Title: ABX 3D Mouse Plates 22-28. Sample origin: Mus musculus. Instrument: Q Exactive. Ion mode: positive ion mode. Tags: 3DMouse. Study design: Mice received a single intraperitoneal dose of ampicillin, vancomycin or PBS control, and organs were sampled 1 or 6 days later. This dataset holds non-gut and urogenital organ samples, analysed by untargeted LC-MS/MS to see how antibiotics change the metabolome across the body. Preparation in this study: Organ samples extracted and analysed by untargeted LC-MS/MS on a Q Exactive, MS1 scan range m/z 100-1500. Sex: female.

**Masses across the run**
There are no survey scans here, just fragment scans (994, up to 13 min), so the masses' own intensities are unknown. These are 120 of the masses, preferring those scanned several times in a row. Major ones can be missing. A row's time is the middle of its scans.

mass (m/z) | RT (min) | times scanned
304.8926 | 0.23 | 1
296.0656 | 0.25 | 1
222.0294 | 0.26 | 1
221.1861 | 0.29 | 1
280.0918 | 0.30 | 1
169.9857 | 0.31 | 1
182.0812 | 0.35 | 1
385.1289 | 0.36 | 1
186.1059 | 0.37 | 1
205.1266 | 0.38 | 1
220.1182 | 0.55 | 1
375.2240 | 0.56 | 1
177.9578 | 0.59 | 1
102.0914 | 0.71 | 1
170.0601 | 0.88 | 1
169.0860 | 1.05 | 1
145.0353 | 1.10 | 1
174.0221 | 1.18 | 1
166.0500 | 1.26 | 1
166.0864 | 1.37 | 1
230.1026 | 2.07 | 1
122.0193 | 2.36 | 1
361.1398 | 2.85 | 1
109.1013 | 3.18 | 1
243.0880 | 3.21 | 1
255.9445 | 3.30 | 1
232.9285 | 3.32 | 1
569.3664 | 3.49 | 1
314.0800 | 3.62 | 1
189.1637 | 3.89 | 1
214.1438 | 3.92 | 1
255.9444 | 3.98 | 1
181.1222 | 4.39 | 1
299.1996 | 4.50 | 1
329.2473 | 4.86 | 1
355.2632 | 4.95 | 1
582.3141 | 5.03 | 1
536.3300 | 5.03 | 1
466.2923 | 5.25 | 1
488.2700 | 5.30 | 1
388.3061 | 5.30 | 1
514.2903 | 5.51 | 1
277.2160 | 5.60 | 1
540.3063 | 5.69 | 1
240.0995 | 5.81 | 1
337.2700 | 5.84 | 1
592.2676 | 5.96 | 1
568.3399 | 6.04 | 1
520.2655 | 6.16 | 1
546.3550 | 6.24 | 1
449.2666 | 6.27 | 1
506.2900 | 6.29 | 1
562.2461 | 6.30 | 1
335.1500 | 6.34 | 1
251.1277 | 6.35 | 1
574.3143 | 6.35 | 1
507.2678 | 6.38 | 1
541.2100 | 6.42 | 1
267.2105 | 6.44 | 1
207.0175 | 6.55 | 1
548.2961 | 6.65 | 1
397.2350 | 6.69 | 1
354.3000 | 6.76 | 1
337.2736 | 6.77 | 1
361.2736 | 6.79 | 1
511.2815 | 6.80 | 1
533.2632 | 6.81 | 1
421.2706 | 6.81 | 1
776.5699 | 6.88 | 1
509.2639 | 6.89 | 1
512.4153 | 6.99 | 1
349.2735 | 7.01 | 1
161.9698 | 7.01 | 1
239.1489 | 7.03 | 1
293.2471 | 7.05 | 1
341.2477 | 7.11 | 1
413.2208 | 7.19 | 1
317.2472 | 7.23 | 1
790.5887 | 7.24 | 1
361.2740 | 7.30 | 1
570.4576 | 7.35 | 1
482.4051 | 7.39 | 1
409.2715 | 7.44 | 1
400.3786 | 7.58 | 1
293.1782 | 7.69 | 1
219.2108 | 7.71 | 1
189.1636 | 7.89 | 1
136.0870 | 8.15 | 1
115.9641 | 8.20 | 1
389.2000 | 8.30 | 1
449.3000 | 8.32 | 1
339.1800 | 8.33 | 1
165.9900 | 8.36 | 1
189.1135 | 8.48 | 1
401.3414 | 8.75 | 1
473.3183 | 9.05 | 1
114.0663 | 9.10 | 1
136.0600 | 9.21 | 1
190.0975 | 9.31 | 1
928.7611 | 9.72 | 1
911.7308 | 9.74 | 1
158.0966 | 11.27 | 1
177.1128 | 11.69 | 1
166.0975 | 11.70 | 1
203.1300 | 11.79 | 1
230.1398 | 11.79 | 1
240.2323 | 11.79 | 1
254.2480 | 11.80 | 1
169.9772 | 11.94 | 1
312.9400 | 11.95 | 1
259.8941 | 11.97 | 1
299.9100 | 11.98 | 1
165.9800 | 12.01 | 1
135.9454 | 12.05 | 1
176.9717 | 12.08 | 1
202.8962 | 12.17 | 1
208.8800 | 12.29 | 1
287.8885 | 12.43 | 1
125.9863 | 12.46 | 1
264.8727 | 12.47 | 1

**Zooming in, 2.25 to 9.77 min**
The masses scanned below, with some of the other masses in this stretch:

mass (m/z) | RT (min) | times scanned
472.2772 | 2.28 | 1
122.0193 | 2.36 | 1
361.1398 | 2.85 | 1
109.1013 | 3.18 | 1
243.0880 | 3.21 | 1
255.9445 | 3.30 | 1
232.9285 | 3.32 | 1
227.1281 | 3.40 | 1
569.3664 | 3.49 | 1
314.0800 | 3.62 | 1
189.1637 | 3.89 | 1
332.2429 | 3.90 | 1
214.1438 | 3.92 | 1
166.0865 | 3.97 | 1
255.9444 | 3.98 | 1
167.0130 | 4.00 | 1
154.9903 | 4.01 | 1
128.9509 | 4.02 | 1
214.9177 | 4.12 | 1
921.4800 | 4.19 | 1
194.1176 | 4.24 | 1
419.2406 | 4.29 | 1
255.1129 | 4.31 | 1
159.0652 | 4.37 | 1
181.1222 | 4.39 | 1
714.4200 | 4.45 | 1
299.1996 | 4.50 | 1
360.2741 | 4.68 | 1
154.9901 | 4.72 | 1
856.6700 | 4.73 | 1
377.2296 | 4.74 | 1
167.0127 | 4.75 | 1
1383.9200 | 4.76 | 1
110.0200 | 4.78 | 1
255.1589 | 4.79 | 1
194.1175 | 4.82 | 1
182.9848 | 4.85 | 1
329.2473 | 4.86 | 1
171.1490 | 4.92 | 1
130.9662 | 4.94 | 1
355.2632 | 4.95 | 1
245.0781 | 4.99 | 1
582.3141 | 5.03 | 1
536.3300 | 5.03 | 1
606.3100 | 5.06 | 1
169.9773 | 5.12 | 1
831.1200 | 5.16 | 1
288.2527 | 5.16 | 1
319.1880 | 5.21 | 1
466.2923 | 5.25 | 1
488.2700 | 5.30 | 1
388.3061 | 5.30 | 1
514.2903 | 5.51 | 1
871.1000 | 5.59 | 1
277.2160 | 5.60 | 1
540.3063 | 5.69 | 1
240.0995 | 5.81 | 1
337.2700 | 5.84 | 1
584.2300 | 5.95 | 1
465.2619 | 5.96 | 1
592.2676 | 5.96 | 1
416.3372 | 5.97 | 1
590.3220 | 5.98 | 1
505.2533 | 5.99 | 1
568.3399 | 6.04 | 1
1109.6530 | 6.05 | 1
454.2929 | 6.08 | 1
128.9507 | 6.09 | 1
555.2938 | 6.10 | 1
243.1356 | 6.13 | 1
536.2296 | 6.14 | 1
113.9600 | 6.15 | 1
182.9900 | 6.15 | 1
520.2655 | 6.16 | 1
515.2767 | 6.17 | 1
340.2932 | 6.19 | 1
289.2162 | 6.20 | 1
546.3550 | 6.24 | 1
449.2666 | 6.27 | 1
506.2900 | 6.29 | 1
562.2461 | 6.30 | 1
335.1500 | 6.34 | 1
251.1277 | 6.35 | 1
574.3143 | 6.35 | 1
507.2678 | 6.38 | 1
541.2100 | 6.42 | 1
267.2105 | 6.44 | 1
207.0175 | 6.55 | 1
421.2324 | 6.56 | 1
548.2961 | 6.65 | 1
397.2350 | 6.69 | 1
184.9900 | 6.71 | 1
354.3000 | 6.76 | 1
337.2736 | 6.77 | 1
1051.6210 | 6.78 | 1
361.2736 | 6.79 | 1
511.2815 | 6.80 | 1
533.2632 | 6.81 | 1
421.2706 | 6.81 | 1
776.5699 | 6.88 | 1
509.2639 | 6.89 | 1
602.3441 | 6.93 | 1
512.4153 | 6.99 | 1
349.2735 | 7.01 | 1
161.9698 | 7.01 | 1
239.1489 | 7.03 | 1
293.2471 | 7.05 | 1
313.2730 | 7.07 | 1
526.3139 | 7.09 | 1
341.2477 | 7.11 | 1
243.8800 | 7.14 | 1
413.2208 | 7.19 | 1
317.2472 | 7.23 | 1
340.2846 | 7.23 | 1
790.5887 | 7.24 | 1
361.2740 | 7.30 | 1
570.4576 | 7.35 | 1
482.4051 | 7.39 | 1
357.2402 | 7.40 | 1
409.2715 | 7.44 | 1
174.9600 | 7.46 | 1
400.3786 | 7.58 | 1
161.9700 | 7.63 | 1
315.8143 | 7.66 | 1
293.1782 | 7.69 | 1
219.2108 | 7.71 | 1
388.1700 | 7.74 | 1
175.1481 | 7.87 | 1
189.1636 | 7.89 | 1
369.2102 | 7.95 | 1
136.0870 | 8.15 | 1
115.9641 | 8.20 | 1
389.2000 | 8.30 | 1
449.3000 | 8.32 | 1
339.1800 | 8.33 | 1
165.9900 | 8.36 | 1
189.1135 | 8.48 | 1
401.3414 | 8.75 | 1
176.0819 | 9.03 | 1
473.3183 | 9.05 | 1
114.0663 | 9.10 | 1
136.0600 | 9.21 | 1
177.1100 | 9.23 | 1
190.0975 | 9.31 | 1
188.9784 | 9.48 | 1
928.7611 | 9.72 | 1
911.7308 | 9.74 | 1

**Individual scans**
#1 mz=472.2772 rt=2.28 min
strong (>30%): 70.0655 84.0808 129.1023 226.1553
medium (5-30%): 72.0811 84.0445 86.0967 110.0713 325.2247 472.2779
Ion formula probably C21H38N5O7+.
Annotated peaks:
  70.0655 C4H8N+
  72.0811 C4H10N+
  84.0445 C4H6NO+
  84.0808 C5H10N+
  86.0967 C5H12N+
  110.0713 C5H8N3+
  129.1023 C6H13N2O+
  226.1553 C11H20N3O2+
  472.2779 C21H38N5O7+ (precursor)

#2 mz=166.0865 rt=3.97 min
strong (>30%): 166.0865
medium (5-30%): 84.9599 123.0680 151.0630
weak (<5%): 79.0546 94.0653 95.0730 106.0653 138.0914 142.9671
Likely formula C9H11NO2 ([M+H]+, ion C9H12NO2+).
Annotated peaks:
  79.0546 C6H7+ (C3H5NO2 lost)
  94.0653 C6H8N+ (C3H4O2 lost)
  106.0653 C7H8N+ (C2H4O2 lost)
  123.0680 C7H9NO+•
  138.0914 C8H12NO+ (CO lost)
  151.0630 C8H9NO2+•
  166.0865 C9H12NO2+ (precursor)

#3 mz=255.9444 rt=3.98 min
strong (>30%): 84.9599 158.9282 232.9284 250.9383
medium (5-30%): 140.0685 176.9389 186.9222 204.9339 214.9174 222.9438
Likely inorganic or metal-containing ion.

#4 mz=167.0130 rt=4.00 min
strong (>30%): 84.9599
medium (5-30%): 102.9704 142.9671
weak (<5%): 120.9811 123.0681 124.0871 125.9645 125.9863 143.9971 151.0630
Likely inorganic or metal-containing ion.

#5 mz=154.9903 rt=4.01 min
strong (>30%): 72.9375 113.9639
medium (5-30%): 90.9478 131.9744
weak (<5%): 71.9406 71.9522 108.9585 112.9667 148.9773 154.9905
Likely inorganic or metal-containing ion.

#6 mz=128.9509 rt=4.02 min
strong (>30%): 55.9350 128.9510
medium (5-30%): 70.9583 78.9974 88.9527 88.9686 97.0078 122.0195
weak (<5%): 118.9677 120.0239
Likely inorganic or metal-containing ion.

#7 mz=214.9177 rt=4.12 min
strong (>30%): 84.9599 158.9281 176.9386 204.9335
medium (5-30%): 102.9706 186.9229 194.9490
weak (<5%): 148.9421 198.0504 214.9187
Likely inorganic or metal-containing ion.

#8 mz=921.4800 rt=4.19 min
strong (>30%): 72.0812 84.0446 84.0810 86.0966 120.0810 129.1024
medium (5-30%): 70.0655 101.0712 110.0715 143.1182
Low-mass fragments fit 143.1182 C7H15N2O+, 129.1024 C6H13N2O+, 120.0810 C8H10N+, 110.0715 C5H8N3+, 101.0712 C4H9N2O+, 86.0966 C5H12N+, 84.0810 C5H10N+, 84.0446 C4H6NO+, 72.0812 C4H10N+, 70.0655 C4H8N+. Commonly read as 120.0810 (phenylalanine immonium), 110.0715 (histidine immonium), 86.0966 (leucine or isoleucine immonium), though other structures fit.

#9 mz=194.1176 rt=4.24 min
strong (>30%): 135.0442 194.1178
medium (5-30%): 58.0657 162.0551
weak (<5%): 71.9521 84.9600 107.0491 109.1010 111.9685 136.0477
Tentatively (4-carboxyphenyl)methyl-trimethylazanium, C[N+](C)(C)Cc1ccc(C(=O)O)cc1 (C11H16NO2, [M]+).
Chance of each structure for C11H16NO2 [M]+:
  (4-carboxyphenyl)methyl-trimethylazanium, C[N+](C)(C)Cc1ccc(C(=O)O)cc1, p=0.57
  (3-carboxyphenyl)methyl-trimethylazanium, C[N+](C)(C)Cc1cccc(C(=O)O)c1, p=0.06
  something else, p=0.37
Annotated peaks:
  58.0657 C3H8N+
  107.0491 C7H7O+ (C4H9NO lost)
  135.0442 C8H7O2+ (C3H9N lost)
  194.1178 C11H16NO2+ (precursor)

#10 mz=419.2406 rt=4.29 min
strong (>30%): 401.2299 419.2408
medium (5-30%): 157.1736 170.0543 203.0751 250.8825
Ion formula probably C22H36NaO6+.
Annotated peaks:
  401.2299 C22H34NaO5+ (H2O lost)
  419.2408 C22H36NaO6+ (precursor)

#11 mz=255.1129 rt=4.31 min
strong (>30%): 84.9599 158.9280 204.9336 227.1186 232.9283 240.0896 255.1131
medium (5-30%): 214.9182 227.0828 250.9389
The ion is C15H15N2O2+. A better scan would help confirm this. Much of the strong signal is not assigned to this ion.

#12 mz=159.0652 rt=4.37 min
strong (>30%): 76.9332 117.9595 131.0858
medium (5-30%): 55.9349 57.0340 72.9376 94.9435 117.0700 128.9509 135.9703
Ion formula probably C7H11O4+. A better scan would help confirm this. Much of the strong signal is not assigned to this ion.

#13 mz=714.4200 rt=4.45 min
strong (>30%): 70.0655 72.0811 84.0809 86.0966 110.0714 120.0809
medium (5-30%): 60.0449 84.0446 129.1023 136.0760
Low-mass fragments fit 136.0760 C8H10NO+, 129.1023 C6H13N2O+, 120.0809 C8H10N+, 110.0714 C5H8N3+, 86.0966 C5H12N+, 84.0809 C5H10N+, 84.0446 C4H6NO+, 72.0811 C4H10N+, 70.0655 C4H8N+, 60.0449 C2H6NO+. Commonly read as 120.0809 (phenylalanine immonium), 110.0714 (histidine immonium), 86.0966 (leucine or isoleucine immonium), though other structures fit.

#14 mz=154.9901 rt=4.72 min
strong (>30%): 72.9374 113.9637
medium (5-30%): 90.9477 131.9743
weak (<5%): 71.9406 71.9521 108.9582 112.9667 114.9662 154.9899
Likely inorganic or metal-containing ion.

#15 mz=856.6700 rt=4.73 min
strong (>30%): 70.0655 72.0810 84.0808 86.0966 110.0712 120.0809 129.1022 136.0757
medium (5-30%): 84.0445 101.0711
Low-mass fragments fit 136.0757 C8H10NO+, 129.1022 C6H13N2O+, 120.0809 C8H10N+, 110.0712 C5H8N3+, 101.0711 C4H9N2O+, 86.0966 C5H12N+, 84.0808 C5H10N+, 84.0445 C4H6NO+, 72.0810 C4H10N+, 70.0655 C4H8N+. Commonly read as 136.0757 (tyrosine immonium), 120.0809 (phenylalanine immonium), 110.0712 (histidine immonium), though other structures fit.

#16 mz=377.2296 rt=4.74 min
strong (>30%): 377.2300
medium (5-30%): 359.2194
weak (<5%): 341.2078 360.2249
Tentatively dinoprost, CCCCCC(O)C=CC1C(O)CC(O)C1CC=CCCCC(=O)O (C20H34O5, [M+Na]+). Likely class: Fatty Acyls.
Chance of each structure for C20H34O5 [M+Na]+:
  dinoprost, CCCCCC(O)C=CC1C(O)CC(O)C1CC=CCCCC(=O)O, p=0.68
  5-F2c-IsoP, CCCCCC=CCC1C(O)CC(O)C1C=CC(O)CCCC(=O)O, p=0.05
  CCCCCC1C(=O)CC(O)C1C=CC(O)CCCCCCC(=O)O, p=0.04
  CCC(O)C=CC1C(O)CC(O)C1CC=CCCCCCCC(=O)O, p=0.04
  something else, p=0.19
Annotated peaks:
  359.2194 C20H32NaO4+ (H2O lost)
  377.2300 C20H34NaO5+ (precursor)

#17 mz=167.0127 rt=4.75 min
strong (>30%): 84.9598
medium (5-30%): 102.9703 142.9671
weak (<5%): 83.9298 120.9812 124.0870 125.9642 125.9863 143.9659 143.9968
Likely inorganic or metal-containing ion.

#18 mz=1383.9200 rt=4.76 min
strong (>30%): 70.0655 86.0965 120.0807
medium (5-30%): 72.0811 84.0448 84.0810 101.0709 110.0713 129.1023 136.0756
Low-mass fragments fit 136.0756 C8H10NO+, 129.1023 C6H13N2O+, 120.0807 C8H10N+, 110.0713 C5H8N3+, 101.0709 C4H9N2O+, 86.0965 C5H12N+, 84.0810 C5H10N+, 84.0448 C4H6NO+, 72.0811 C4H10N+, 70.0655 C4H8N+. Commonly read as 120.0807 (phenylalanine immonium), 110.0713 (histidine immonium), 86.0965 (leucine or isoleucine immonium), though other structures fit.

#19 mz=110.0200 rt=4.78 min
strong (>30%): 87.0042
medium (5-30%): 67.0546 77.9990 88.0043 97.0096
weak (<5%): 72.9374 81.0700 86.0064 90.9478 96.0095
Likely inorganic or metal-containing ion. A better scan would help confirm this.

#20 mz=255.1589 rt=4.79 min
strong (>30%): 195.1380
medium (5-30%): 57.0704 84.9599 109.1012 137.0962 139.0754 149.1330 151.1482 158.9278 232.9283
Likely formula C14H22O4 ([M+H]+, ion C14H23O4+).
Annotated peaks:
  57.0704 C4H9+
  109.1012 C8H13+
  137.0962 C9H13O+
  139.0754 C8H11O2+
  149.1330 C11H17+
  151.1482 C11H19+
  195.1380 C12H19O2+ (C2H4O2 lost)

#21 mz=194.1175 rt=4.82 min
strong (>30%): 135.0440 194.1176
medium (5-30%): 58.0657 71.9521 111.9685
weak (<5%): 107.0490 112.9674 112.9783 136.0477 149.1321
Tentatively (4-carboxyphenyl)methyl-trimethylazanium, C[N+](C)(C)Cc1ccc(C(=O)O)cc1 (C11H16NO2, [M]+).
Chance of each structure for C11H16NO2 [M]+:
  (4-carboxyphenyl)methyl-trimethylazanium, C[N+](C)(C)Cc1ccc(C(=O)O)cc1, p=0.57
  (3-carboxyphenyl)methyl-trimethylazanium, C[N+](C)(C)Cc1cccc(C(=O)O)c1, p=0.06
  something else, p=0.37
Annotated peaks:
  58.0657 C3H8N+
  107.0490 C7H7O+ (C4H9NO lost)
  135.0440 C8H7O2+ (C3H9N lost)
  194.1176 C11H16NO2+ (precursor)

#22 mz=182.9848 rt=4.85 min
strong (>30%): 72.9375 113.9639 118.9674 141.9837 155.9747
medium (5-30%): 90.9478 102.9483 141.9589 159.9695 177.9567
Likely inorganic or metal-containing ion.

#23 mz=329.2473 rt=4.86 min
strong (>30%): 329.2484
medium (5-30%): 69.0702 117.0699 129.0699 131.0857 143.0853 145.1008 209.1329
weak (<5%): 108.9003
Ion formula probably C22H33O2+.
Annotated peaks:
  69.0702 C5H9+
  117.0699 C9H9+
  129.0699 C10H9+
  131.0857 C10H11+
  143.0853 C11H11+
  145.1008 C11H13+
  329.2484 C22H33O2+ (precursor)

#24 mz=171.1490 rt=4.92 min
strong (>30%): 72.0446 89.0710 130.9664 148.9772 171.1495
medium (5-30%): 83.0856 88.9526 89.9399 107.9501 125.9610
Ion formula probably C9H19N2O+. Much of the strong signal is not assigned to this ion.

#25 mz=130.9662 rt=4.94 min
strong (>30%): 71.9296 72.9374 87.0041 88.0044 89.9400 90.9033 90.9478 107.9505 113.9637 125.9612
Probably not a sample metabolite as such: iron adduct ion, FeC2H5NO2+.

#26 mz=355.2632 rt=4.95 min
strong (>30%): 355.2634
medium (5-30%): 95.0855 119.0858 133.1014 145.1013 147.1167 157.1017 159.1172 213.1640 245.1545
Likely formula C24H38O4 ([M+H-2H2O]+, ion C24H35O2+). Likely class: Steroids and steroid derivatives.
Chance of each structure for C24H38O4 [M+H-2H2O]+:
  Apocholic acid, CC(CCC(=O)O)C1CCC2=C3CCC4CC(O)CCC4(C)C3CC(O)C21C, p=0.38
  CC(CCC(=O)O)C1CCC2C3C(O)CC4CCC=CC4(C)C3CC(O)C12C, p=0.11
  3a,7k-chenodeoxy-cholic-acid, CC(CCC(=O)O)C1CCC2C3C(=O)CC4CC(O)CCC4(C)C3CCC12C, p=0.03
  something else, p=0.48
Annotated peaks:
  95.0855 C7H11+
  119.0858 C9H11+
  133.1014 C10H13+
  145.1013 C11H13+
  147.1167 C11H15+
  157.1017 C12H13+
  159.1172 C12H15+
  213.1640 C16H21+
  245.1545 C16H21O2+
  355.2634 C24H35O2+ (precursor)

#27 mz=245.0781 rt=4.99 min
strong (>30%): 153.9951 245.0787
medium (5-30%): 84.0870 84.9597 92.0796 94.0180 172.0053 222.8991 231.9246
Ion formula probably C12H14NaO4+. A better scan would help confirm this.

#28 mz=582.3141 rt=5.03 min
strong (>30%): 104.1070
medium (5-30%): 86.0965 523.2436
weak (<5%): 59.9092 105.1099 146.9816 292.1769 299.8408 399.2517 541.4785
Tentatively the lipid PC 20:3 (C28H50NO8P, [M+Na]+). A better scan would help confirm this.
Annotated peaks:
  86.0965 C5H12N+
  104.1070 C5H14NO+
  523.2436 C25H41NaO8P+ (C3H9N lost)

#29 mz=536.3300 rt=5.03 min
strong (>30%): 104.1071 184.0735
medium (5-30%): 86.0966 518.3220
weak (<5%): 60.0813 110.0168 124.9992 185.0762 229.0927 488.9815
Low-mass fragments fit 104.1071 C5H14NO+, 86.0966 C5H12N+. Commonly read as 104.1071 (choline), though other structures fit.

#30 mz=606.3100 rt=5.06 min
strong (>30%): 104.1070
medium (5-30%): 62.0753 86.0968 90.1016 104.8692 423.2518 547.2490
Low-mass fragments fit 104.1070 C5H14NO+, 86.0968 C5H12N+. Commonly read as 104.1070 (choline), 86.0968 (leucine or isoleucine immonium), though other structures fit.

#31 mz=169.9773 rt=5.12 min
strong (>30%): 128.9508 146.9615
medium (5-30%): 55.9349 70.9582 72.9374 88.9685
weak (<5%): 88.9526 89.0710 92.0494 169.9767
Likely inorganic or metal-containing ion.

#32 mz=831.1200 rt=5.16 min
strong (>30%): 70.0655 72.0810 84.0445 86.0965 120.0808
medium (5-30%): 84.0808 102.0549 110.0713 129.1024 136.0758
Low-mass fragments fit 136.0758 C8H10NO+, 129.1024 C6H13N2O+, 120.0808 C8H10N+, 110.0713 C5H8N3+, 102.0549 C4H8NO2+, 86.0965 C5H12N+, 84.0808 C5H10N+, 84.0445 C4H6NO+, 72.0810 C4H10N+, 70.0655 C4H8N+. Commonly read as 136.0758 (tyrosine immonium), 120.0808 (phenylalanine immonium), 110.0713 (histidine immonium), though other structures fit.

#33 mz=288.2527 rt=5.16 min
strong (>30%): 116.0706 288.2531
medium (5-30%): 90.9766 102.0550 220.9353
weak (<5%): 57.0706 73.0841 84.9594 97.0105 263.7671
Likely 2-(dodecylamino)-3-hydroxybutanoic acid, CCCCCCCCCCCCNC(C(=O)O)C(C)O or a close isomer (C16H33NO3, [M+H]+). Likely class: Carboxylic acids and derivatives.
Chance of each structure for C16H33NO3 [M+H]+:
  2-(dodecylamino)-3-hydroxybutanoic acid, CCCCCCCCCCCCNC(C(=O)O)C(C)O, p=0.35
  3-[2-hydroxydodecyl(methyl)amino]propanoic acid, CCCCCCCCCCC(O)CN(C)CCC(=O)O, p=0.06
  something else, p=0.59
Annotated peaks:
  57.0706 C4H9+
  102.0550 C4H8NO2+
  116.0706 C5H10NO2+
  288.2531 C16H34NO3+ (precursor)

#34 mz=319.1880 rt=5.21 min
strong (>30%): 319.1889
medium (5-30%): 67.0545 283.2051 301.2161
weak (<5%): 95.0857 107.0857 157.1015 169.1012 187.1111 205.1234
Low-mass fragments fit 107.0857 C8H11+, 95.0857 C7H11+, 67.0545 C5H7+.

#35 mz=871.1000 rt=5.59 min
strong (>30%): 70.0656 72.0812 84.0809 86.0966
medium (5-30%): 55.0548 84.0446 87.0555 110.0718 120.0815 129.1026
Low-mass fragments fit 129.1026 C6H13N2O+, 120.0815 C8H10N+, 87.0555 C3H7N2O+, 86.0966 C5H12N+, 84.0809 C5H10N+, 84.0446 C4H6NO+, 72.0812 C4H10N+, 70.0656 C4H8N+, 55.0548 C4H7+. Commonly read as 86.0966 (leucine or isoleucine immonium), 84.0809 (lysine or pipecolate immonium), 84.0446 (glutamate or glutamine fragment), though other structures fit.

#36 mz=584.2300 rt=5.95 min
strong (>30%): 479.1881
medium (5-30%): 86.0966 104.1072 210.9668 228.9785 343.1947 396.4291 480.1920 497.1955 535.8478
Low-mass fragments fit 104.1072 C5H14NO+, 86.0966 C5H12N+.

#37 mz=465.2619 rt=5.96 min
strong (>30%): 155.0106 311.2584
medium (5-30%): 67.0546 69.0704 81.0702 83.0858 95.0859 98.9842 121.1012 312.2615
Tentatively the lipid LPG 16:1 (C22H43O9P, [M+H-H2O]+).
Annotated peaks:
  67.0546 C5H7+
  69.0704 C5H9+
  81.0702 C6H9+
  83.0858 C6H11+
  95.0859 C7H11+
  98.9842 H4O4P+
  121.1012 C9H13+
  155.0106 C3H8O5P+
  311.2584 C19H35O3+

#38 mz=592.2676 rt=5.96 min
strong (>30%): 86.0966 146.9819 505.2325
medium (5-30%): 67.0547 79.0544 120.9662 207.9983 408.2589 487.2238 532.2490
Tentatively the lipid LPS 22:6 (C28H44NO9P, [M+Na]+).
Annotated peaks:
  67.0547 C5H7+
  79.0544 C6H7+
  86.0966 C5H12N+
  146.9819 C2H5NaO4P+
  207.9983 C3H8NNaO6P+
  505.2325 C25H39NaO7P+ (C3H5NO2 lost)

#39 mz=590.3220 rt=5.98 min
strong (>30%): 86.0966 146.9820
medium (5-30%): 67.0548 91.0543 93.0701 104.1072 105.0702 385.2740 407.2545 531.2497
Tentatively the lipid LPC 22:6 (C30H50NO7P, [M+Na]+).
Annotated peaks:
  67.0548 C5H7+
  86.0966 C5H12N+
  91.0543 C7H7+
  93.0701 C7H9+
  104.1072 C5H14NO+
  105.0702 C8H9+
  146.9820 C2H5NaO4P+
  385.2740 C25H37O3+
  531.2497 C27H41NaO7P+ (C3H9N lost)

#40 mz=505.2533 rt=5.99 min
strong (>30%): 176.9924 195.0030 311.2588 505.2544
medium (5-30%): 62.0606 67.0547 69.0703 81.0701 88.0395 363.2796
Likely formula C22H43O9P ([M+Na]+, ion C22H43NaO9P+). Likely class: Glycerophospholipids. A better scan would help confirm this.
Annotated peaks:
  67.0547 C5H7+
  69.0703 C5H9+
  81.0701 C6H9+
  176.9924 C3H7NaO5P+
  195.0030 C3H9NaO6P+
  311.2588 C19H35O3+
  505.2544 C22H43NaO9P+ (precursor)

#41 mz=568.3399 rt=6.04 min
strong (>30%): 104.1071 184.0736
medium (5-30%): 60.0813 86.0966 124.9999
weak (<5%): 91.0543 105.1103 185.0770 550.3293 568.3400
Appears at about the same time as scan 39, and the two masses fit one molecule, C30H50NO7P, as [M+Na]+ there and [M+H]+ here. LPC 22:6, C30H50NO7P, [M+H]+; lysophosphatidylcholine by its class-specific fragments. Double-bond position and branching are not determined.
Annotated peaks:
  60.0813 C3H10N+
  86.0966 C5H12N+
  104.1071 C5H14NO+
  124.9999 C2H6O4P+
  184.0736 C5H15NO4P+
  568.3400 C30H51NO7P+ (precursor)

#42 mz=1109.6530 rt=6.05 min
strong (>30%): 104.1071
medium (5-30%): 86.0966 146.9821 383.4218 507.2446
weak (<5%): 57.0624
Ion formula probably C56H100N2NaO14P2+.
Annotated peaks:
  86.0966 C5H12N+
  104.1071 C5H14NO+
  146.9821 C2H5NaO4P+

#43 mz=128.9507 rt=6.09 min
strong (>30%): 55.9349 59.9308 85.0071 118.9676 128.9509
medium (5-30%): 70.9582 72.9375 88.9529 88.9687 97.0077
Likely inorganic or metal-containing ion.

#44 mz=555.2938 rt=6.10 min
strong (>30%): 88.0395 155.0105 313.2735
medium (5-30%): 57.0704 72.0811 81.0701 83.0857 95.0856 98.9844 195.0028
Tentatively the lipid LPI 16:0 (C25H49O12P, [M+H-H2O]+).
Annotated peaks:
  57.0704 C4H9+
  81.0701 C6H9+
  83.0857 C6H11+
  95.0856 C7H11+
  98.9844 H4O4P+
  155.0105 C3H8O5P+
  313.2735 C19H37O3+

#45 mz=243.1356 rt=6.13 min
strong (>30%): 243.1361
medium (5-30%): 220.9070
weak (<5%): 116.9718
The ion is C14H20NaO2+. Another ion of the same compound would help confirm this.

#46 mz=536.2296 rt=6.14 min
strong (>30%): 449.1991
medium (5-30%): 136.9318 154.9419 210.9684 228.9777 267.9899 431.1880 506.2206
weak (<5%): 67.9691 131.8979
Formula candidates: C22H45KNO7P2+, score 0.11. Neutral losses: CH2O to 506.2206.

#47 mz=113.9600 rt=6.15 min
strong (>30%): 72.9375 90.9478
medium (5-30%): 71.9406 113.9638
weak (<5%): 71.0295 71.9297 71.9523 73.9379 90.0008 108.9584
Likely inorganic or metal-containing ion.

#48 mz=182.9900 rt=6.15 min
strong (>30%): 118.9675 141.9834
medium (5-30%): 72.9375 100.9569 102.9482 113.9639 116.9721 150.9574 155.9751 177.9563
Likely inorganic or metal-containing ion.

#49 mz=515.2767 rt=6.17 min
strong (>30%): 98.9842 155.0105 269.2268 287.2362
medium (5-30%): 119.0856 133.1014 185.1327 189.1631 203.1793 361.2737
Ion formula probably C26H44O8P+.
Annotated peaks:
  98.9842 H4O4P+
  119.0856 C9H11+
  133.1014 C10H13+
  155.0105 C3H8O5P+
  185.1327 C14H17+
  189.1631 C14H21+
  203.1793 C15H23+
  269.2268 C20H29+
  287.2362 C20H31O+
  361.2737 C23H37O3+

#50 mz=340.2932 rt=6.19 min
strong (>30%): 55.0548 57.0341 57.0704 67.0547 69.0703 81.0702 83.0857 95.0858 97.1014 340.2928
Low-mass fragments fit 97.1014 C7H13+, 95.0858 C7H11+, 83.0857 C6H11+, 81.0702 C6H9+, 69.0703 C5H9+, 67.0547 C5H7+, 57.0704 C4H9+, 57.0341 C3H5O+, 55.0548 C4H7+.

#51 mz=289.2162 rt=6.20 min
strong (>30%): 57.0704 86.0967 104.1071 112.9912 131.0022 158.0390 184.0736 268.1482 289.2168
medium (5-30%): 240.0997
Low-mass fragments fit 86.0967 C5H12N+, 57.0704 C4H9+.

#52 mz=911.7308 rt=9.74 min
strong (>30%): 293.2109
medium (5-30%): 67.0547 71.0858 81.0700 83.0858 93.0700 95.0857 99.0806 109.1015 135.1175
Ion formula probably C57H99O8+. Another ion of the same compound would help confirm this.
Annotated peaks:
  67.0547 C5H7+
  71.0858 C5H11+
  81.0700 C6H9+
  83.0858 C6H11+
  93.0700 C7H9+
  95.0857 C7H11+
  99.0806 C6H11O+
  109.1015 C8H13+
  135.1175 C10H15+
  293.2109 C18H29O3+

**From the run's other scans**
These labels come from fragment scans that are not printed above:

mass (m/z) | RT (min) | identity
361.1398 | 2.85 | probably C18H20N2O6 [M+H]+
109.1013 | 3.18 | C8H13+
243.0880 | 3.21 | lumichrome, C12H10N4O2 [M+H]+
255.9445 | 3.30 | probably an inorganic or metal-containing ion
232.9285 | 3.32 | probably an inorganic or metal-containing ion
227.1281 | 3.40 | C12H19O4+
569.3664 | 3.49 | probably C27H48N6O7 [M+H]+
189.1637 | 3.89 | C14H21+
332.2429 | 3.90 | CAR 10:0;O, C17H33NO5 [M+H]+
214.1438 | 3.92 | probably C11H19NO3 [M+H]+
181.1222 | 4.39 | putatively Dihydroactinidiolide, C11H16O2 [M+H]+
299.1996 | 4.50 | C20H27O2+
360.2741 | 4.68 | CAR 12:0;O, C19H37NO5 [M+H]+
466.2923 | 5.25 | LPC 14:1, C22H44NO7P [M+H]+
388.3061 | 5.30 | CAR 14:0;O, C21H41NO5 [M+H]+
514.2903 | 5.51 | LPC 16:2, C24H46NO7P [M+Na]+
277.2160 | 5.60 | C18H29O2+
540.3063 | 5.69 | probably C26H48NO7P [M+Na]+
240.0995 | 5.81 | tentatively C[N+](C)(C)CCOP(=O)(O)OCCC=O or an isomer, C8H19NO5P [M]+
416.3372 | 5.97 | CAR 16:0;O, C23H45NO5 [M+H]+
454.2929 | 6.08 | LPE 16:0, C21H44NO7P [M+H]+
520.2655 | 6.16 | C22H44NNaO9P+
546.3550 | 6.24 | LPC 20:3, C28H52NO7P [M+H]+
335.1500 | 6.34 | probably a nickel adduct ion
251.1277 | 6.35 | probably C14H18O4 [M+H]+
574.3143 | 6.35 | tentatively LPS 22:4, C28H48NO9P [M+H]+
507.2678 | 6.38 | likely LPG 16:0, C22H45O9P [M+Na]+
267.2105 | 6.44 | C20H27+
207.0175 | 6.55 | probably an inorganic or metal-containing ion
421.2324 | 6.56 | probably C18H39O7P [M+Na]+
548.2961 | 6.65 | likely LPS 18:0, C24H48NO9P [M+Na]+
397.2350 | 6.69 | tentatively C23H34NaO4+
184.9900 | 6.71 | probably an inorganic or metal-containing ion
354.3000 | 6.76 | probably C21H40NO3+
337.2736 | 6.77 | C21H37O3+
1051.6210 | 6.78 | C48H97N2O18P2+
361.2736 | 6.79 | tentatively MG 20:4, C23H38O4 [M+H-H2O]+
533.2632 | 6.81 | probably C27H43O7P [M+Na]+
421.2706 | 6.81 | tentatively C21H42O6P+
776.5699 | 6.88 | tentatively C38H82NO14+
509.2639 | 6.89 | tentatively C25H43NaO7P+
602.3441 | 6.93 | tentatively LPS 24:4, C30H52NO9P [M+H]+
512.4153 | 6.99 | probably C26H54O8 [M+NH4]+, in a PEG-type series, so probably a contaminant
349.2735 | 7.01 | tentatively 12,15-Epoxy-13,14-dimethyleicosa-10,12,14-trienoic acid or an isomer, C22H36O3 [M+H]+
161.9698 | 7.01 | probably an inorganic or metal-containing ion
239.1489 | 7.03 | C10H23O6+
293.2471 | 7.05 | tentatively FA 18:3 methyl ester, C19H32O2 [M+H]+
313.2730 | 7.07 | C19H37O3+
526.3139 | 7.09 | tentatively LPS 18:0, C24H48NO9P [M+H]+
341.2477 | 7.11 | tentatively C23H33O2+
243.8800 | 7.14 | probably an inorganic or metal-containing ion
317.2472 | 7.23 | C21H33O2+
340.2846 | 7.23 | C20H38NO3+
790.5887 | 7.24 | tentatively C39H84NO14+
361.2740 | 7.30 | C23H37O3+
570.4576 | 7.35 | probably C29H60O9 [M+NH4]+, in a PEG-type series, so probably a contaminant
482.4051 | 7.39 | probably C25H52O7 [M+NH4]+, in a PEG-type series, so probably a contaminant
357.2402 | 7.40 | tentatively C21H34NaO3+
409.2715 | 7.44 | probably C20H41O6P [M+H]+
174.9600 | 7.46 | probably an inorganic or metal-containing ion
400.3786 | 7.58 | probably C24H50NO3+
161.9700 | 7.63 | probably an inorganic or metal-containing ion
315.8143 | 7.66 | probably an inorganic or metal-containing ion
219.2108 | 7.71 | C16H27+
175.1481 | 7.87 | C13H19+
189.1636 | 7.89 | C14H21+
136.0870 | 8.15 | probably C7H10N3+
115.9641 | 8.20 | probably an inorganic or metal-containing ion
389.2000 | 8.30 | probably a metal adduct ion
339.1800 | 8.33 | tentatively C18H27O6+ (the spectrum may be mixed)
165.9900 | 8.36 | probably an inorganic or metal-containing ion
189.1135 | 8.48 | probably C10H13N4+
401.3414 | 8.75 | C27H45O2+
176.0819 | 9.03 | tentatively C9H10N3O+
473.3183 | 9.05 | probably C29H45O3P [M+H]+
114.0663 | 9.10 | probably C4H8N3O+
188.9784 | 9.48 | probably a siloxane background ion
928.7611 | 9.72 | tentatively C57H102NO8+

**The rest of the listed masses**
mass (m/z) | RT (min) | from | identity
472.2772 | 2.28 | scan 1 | tentatively C21H38N5O7+
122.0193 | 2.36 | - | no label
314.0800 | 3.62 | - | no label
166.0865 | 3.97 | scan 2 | probably C9H11NO2 [M+H]+
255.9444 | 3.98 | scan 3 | probably an inorganic or metal-containing ion
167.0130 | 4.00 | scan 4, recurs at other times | probably an inorganic or metal-containing ion (perhaps background, or a peak's tail)
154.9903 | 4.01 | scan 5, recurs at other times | probably an inorganic or metal-containing ion (perhaps background, or a peak's tail)
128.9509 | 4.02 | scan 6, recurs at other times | probably an inorganic or metal-containing ion (perhaps background, or a peak's tail)
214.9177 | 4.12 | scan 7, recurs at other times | probably an inorganic or metal-containing ion (perhaps background, or a peak's tail)
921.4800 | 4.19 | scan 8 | no label
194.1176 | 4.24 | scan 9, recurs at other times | tentatively (4-carboxyphenyl)methyl-trimethylazanium, C11H16NO2 [M]+, usually a lab contaminant (perhaps background, or a peak's tail)
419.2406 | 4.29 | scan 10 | tentatively C22H36NaO6+
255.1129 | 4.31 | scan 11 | probably C15H15N2O2+ (the spectrum may be mixed)
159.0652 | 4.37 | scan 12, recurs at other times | tentatively C7H11O4+ (the spectrum may be mixed) (perhaps background, or a peak's tail)
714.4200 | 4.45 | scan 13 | no label
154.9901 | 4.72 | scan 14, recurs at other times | probably an inorganic or metal-containing ion (perhaps background, or a peak's tail)
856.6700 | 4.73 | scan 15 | no label
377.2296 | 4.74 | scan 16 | tentatively dinoprost, C20H34O5 [M+Na]+
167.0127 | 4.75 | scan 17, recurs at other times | probably an inorganic or metal-containing ion (perhaps background, or a peak's tail)
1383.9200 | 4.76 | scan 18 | no label
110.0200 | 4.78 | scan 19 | probably an inorganic or metal-containing ion
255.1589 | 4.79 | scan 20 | probably C14H22O4 [M+H]+
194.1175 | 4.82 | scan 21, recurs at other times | tentatively (4-carboxyphenyl)methyl-trimethylazanium, C11H16NO2 [M]+, usually a lab contaminant (perhaps background, or a peak's tail)
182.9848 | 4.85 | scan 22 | probably an inorganic or metal-containing ion
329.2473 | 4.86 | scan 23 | tentatively C22H33O2+
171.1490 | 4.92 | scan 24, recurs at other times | tentatively C9H19N2O+ (the spectrum may be mixed) (perhaps background, or a peak's tail)
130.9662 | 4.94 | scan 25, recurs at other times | probably an iron adduct ion (perhaps background, or a peak's tail)
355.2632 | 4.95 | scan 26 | probably C24H38O4 [M+H-2H2O]+
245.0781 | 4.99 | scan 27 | tentatively C12H14NaO4+
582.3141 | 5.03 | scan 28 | tentatively PC 20:3, C28H50NO8P [M+Na]+
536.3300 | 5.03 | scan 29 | no label
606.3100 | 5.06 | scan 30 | no label
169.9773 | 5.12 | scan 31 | probably an inorganic or metal-containing ion
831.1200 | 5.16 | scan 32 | no label
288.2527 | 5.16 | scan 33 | likely 2-(dodecylamino)-3-hydroxybutanoic acid or an isomer, C16H33NO3 [M+H]+
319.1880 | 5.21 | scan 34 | no label
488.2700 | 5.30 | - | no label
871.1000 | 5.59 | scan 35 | no label
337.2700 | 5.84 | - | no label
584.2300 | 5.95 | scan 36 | no label
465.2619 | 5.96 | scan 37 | tentatively LPG 16:1, C22H43O9P [M+H-H2O]+
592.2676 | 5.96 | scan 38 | tentatively LPS 22:6, C28H44NO9P [M+Na]+
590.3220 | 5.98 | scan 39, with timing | probably [M+Na]+ of the molecule that gives 568.3399 (LPC 22:6)
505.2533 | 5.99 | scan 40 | probably C22H43O9P [M+Na]+
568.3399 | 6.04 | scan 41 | LPC 22:6, C30H50NO7P [M+H]+
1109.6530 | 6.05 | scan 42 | tentatively C56H100N2NaO14P2+
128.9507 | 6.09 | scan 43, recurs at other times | probably an inorganic or metal-containing ion (perhaps background, or a peak's tail)
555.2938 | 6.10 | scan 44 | tentatively LPI 16:0, C25H49O12P [M+H-H2O]+
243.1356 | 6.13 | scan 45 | probably C14H20NaO2+
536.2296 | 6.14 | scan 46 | no label
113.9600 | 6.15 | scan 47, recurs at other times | probably an inorganic or metal-containing ion (perhaps background, or a peak's tail)
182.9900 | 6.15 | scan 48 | probably an inorganic or metal-containing ion
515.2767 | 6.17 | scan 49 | tentatively C26H44O8P+
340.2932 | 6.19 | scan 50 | no label
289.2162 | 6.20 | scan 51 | no label
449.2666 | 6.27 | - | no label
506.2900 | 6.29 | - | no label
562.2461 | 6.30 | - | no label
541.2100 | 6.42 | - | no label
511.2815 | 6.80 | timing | probably [M+H]+ of the molecule that gives 533.2632 (C27H43O7P)
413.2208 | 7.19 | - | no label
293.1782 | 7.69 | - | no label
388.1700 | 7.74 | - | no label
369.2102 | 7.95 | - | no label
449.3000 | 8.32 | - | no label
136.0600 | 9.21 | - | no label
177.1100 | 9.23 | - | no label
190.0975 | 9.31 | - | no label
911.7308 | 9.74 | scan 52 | tentatively C57H99O8+

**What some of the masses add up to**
- At 6.04 min, 2 masses probably come from one molecule, LPC 22:6 (C30H50NO7P): 568.3399 [M+H]+ and 590.3220 [M+Na]+.
- At 6.81 min, 2 masses probably come from one molecule, C27H43O7P: 533.2632 [M+Na]+ and 511.2815 [M+H]+.